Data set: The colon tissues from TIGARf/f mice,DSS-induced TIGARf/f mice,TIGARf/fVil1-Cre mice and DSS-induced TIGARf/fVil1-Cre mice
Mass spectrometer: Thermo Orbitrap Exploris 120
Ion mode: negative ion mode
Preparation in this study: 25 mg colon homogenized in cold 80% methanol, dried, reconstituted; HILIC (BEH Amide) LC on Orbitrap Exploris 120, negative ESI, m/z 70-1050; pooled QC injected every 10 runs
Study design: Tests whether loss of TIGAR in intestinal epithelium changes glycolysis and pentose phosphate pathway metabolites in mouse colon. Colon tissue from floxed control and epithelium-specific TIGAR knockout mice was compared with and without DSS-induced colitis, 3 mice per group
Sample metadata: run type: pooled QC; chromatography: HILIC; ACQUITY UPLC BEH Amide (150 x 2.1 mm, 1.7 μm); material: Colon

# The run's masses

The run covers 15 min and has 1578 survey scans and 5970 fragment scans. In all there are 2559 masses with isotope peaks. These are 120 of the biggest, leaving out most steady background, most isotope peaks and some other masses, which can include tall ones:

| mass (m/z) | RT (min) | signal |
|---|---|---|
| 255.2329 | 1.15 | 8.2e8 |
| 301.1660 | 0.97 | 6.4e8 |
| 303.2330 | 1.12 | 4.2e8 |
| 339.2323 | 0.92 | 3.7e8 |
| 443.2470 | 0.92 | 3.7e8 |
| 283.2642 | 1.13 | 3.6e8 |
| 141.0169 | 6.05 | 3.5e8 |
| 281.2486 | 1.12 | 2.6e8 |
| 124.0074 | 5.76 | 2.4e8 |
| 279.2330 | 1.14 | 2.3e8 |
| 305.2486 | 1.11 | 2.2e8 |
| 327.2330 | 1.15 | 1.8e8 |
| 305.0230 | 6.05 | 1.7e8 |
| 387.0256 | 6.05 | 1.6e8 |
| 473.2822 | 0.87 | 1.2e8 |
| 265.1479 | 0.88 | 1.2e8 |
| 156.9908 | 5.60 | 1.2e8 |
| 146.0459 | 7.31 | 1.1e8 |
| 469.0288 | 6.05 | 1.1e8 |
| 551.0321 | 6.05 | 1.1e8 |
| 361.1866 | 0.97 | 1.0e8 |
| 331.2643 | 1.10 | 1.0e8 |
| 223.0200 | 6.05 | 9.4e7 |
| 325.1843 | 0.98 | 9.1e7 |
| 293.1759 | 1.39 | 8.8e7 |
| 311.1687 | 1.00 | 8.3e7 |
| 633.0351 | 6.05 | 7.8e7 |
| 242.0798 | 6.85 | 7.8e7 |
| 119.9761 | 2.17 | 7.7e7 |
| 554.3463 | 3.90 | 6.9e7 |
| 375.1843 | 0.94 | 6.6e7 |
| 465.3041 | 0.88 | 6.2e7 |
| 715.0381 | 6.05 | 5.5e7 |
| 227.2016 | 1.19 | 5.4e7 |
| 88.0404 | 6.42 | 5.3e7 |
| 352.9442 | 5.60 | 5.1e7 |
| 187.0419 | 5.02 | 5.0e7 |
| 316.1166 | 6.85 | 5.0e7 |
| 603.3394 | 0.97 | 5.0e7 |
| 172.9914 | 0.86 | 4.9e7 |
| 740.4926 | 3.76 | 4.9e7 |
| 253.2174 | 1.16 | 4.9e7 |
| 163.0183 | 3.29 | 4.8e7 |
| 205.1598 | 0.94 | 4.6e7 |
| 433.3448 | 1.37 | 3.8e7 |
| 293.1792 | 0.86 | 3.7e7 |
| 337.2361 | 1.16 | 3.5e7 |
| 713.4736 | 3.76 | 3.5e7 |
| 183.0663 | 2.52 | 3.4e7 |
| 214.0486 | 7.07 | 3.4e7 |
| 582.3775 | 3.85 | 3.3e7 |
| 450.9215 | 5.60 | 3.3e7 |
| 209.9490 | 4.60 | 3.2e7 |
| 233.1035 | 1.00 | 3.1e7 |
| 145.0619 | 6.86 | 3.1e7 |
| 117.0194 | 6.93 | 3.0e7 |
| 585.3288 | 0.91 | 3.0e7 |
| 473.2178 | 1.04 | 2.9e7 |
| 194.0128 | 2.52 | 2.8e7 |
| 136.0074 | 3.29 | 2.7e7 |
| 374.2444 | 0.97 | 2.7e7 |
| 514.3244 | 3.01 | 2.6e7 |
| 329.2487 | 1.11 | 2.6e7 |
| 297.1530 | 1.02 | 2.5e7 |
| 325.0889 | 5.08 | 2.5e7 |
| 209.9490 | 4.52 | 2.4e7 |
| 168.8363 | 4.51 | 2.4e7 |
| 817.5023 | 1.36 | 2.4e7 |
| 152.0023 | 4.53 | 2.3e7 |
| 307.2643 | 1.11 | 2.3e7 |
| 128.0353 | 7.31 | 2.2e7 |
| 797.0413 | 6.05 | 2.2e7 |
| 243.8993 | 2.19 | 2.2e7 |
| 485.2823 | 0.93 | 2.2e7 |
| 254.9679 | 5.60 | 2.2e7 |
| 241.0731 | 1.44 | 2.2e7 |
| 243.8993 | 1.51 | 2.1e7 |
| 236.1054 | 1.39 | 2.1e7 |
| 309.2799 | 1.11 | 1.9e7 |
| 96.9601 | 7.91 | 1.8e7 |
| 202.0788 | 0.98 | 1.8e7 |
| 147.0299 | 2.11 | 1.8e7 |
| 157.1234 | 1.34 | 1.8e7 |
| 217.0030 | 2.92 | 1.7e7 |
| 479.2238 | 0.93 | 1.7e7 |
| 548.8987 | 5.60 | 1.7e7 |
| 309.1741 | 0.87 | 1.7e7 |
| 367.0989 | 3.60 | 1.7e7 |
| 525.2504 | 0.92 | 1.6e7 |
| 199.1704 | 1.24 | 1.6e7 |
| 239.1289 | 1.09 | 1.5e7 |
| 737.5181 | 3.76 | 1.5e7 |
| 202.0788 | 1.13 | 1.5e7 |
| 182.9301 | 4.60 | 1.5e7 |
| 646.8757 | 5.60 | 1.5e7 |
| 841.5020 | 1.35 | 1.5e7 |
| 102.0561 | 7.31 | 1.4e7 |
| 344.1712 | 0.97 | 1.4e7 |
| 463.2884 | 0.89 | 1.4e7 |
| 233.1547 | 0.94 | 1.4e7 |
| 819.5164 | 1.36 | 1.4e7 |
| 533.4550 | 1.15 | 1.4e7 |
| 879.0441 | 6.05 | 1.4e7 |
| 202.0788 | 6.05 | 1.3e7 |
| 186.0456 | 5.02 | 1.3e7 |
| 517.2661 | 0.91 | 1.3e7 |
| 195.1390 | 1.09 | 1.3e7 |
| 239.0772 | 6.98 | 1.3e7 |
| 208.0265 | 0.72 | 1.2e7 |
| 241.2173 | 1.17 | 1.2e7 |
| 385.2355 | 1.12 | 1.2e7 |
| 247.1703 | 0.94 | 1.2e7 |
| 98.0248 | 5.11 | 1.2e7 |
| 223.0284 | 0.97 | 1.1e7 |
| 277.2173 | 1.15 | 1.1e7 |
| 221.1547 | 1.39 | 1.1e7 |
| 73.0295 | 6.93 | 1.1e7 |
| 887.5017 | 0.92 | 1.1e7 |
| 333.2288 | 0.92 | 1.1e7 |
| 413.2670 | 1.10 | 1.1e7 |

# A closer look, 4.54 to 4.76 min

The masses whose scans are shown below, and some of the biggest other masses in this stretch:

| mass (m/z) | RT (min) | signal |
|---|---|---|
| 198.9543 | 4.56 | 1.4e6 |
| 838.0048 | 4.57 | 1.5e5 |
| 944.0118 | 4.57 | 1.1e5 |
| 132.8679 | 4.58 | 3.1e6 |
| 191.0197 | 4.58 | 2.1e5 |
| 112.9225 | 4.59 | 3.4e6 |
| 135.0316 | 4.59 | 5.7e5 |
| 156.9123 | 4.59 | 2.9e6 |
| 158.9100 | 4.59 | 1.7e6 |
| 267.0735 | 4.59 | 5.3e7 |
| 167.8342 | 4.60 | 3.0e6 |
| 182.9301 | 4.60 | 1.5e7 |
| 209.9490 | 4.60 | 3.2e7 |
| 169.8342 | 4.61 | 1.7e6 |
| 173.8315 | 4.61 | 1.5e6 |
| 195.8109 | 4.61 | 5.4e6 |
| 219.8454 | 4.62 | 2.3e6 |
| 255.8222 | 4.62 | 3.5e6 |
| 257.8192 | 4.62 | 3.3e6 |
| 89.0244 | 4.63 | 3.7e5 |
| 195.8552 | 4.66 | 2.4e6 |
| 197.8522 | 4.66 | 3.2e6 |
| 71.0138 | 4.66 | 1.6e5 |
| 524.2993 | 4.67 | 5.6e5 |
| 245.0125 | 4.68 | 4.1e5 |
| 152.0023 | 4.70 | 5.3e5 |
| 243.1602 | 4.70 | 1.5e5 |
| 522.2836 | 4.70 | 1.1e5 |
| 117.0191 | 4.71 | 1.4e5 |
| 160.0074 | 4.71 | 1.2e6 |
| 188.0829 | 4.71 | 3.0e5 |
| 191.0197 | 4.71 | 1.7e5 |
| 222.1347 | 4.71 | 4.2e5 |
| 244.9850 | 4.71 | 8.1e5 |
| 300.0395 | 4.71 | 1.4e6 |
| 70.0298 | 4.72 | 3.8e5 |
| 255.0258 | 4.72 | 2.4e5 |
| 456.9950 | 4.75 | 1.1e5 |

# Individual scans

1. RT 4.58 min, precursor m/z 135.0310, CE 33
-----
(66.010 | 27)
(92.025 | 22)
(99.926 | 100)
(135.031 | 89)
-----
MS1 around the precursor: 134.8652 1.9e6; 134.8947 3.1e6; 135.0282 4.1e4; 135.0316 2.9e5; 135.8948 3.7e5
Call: Ion formula C5H3N4O-; adduct and structure open. May be an in-source fragment. The spectrum may be mixed.

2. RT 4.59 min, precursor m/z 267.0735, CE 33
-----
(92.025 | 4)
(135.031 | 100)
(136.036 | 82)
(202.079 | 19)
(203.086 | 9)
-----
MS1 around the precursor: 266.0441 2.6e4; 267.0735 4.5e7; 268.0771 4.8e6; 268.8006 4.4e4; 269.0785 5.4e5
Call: Assigned product ions: 135.031 C5H3N4O-, 92.025 C4H2N3-. Tentatively Inosine, O=c1nc[nH]c2c1ncn2C1OC(CO)C(O)C1O (C10H12N4O5, [M-H]-). Likely class: Purine nucleosides.
Candidates for C10H12N4O5 [M-H]-, with the chance of each: Inosine, O=c1nc[nH]c2c1ncn2C1OC(CO)C(O)C1O: 64%; 2-(hydroxymethyl)-5-(7H-purin-6-yloxy)oxolane-3,4-diol, OCC1OC(Oc2ncnc3nc[nH]c23)C(O)C1O: 4%; not listed: 32%

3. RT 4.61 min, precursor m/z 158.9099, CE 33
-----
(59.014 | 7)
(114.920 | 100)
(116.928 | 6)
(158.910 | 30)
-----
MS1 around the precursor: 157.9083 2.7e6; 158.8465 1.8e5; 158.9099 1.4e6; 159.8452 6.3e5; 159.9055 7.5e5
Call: Likely inorganic or metal-containing ion.

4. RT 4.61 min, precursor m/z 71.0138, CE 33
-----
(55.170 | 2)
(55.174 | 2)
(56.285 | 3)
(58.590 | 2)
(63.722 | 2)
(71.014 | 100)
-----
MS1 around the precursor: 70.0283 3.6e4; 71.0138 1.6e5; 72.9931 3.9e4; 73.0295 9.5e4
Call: Ion formula C3H3O2-; adduct and structure open. Another ion of the same compound would help confirm this.

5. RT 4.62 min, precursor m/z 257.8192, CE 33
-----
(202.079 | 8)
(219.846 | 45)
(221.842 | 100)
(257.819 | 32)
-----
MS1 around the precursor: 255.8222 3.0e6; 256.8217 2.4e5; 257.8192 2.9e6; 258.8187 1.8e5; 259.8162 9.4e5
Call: Likely inorganic or metal-containing ion.

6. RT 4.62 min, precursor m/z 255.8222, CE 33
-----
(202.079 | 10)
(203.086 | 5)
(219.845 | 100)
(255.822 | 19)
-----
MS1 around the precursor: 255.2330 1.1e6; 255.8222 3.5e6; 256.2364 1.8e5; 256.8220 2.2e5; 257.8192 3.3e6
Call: Likely inorganic or metal-containing ion.

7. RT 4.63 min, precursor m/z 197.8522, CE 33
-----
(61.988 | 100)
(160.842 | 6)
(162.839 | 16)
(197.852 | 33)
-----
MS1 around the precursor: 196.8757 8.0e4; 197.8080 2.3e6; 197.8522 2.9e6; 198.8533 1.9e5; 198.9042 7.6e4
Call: Likely inorganic or metal-containing ion.

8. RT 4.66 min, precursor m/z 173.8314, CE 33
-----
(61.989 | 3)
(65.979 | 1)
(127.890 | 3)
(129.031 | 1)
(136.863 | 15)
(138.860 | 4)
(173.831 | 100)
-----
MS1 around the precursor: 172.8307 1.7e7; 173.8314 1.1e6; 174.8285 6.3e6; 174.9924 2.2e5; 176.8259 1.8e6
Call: Likely inorganic or metal-containing ion.

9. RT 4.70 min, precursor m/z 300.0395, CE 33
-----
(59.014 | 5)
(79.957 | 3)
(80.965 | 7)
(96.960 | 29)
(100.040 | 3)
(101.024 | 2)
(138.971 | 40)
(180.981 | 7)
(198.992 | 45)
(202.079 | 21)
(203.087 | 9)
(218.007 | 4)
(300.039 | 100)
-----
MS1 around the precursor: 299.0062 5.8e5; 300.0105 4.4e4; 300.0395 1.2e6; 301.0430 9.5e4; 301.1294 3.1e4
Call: Assigned ions: 198.992 C4H7O7S-, 180.981 C4H5O6S-, 138.971 C2H3O5S-, 96.960 HO4S-. Tentatively N-Acetylglucosamine 6-sulfate, CC(=O)NC1C(O)OC(COS(=O)(=O)O)C(O)C1O (C8H15NO9S, [M-H]-). Likely class: Organooxygen compounds.
Candidates for C8H15NO9S [M-H]-, with the chance of each: N-Acetylglucosamine 6-sulfate, CC(=O)NC1C(O)OC(COS(=O)(=O)O)C(O)C1O: 69%; N-Acetylgalactosamine 6-sulfate, CC(=O)NC(C=O)C(O)C(O)C(O)COS(=O)(=O)O: 3%; not listed: 28%

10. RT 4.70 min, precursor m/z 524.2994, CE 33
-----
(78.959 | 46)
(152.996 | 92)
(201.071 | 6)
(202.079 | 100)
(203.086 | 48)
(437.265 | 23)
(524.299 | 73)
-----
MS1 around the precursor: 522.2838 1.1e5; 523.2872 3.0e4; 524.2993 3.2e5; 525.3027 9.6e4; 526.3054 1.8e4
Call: Assigned product ions: 201.071 C16H9-, 152.996 C3H6O5P-, 78.959 O3P-. Likely the lipid LPS 18:0 (C24H48NO9P, [M-H]-).

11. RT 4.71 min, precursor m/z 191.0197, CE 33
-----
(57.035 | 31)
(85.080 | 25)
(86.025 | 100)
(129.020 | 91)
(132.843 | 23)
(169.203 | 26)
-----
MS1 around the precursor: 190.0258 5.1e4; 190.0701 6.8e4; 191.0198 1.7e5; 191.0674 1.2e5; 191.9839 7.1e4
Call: Fragment formulas: 129.020 C5H5O4-, 57.035 C3H5O-. Tentative composition C6H7O7-. Some main peaks are unassigned, so the spectrum may be mixed. The spectrum may be mixed.

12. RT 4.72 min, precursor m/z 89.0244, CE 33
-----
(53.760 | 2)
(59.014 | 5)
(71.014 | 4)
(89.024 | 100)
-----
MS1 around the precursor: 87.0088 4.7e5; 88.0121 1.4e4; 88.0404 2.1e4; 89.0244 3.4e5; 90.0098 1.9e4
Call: Assigned product ions: 71.014 C3H3O2-, 59.014 C2H3O2-. Tentatively Glyceraldehyde, O=CC(O)CO or a related isomer (C3H6O3, [M-H]-).

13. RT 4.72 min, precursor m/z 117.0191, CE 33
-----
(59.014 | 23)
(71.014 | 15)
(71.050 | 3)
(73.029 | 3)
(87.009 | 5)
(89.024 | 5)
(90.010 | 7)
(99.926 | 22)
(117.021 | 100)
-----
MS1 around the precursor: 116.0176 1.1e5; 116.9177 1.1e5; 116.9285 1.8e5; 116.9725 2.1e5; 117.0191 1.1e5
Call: Peaks explained: 71.014 C3H3O2-, 59.014 C2H3O2-. Ion formula C4H5O4-; adduct and structure open.

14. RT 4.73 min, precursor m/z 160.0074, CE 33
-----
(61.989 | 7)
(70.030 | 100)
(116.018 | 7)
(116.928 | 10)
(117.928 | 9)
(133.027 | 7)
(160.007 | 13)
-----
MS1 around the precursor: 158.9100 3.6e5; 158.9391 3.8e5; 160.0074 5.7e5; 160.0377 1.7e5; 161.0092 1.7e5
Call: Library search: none. No formula scored well. Small ions: 70.030 C3H4NO-.

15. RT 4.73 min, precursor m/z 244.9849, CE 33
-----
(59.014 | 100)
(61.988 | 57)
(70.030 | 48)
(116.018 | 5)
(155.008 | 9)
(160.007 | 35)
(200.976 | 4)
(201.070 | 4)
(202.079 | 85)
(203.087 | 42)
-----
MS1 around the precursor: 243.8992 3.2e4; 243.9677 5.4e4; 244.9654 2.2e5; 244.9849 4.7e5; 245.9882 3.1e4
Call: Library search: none. No formula scored well. Small ions: 59.014 C2H3O2-.

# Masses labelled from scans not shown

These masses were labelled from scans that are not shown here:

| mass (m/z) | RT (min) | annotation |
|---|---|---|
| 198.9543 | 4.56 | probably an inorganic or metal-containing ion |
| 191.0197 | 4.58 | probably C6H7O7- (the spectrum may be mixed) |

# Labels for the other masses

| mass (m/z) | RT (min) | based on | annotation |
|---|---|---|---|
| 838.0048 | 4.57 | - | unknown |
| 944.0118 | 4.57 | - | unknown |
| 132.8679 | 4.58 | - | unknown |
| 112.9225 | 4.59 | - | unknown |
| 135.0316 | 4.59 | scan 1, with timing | C5H3N4O-, probably an in-source fragment of the molecule that gives 267.0735 (tentatively Inosine) |
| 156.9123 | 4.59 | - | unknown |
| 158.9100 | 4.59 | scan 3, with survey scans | probably an isotope peak of 156.9123 |
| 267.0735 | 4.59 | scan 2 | tentatively Inosine, C10H12N4O5 [M-H]- |
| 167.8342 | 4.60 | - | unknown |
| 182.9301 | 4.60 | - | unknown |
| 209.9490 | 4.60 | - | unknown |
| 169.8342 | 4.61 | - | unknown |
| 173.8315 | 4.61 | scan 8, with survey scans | probably an isotope peak of 170.8332 |
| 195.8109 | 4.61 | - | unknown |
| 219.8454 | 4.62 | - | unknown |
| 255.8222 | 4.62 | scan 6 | probably an inorganic or metal-containing ion |
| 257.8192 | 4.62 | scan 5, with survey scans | probably an isotope peak of 255.8222 |
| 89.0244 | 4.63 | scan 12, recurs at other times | tentatively Glyceraldehyde or an isomer, C3H6O3 [M-H]- (perhaps background, or a peak's tail) |
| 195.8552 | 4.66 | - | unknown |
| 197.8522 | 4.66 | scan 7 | probably an inorganic or metal-containing ion |
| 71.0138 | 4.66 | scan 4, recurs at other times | probably C3H3O2- (perhaps background, or a peak's tail) |
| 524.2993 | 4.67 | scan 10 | likely LPS 18:0, C24H48NO9P [M-H]- |
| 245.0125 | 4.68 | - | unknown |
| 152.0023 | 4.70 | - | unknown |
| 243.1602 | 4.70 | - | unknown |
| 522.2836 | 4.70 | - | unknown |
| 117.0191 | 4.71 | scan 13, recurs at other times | C4H5O4- (perhaps background, or a peak's tail) |
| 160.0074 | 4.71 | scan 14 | unknown |
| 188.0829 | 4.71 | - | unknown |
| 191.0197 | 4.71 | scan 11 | tentatively C6H7O7- (the spectrum may be mixed) |
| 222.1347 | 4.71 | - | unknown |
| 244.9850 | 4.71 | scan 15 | unknown |
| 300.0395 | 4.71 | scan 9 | tentatively N-Acetylglucosamine 6-sulfate, C8H15NO9S [M-H]- |
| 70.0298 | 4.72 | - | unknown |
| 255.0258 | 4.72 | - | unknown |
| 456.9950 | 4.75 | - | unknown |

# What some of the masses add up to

- At 4.59 min, 2 masses probably come from one molecule, tentatively Inosine (C10H12N4O5): 267.0735 [M-H]- and 135.0316 fragment.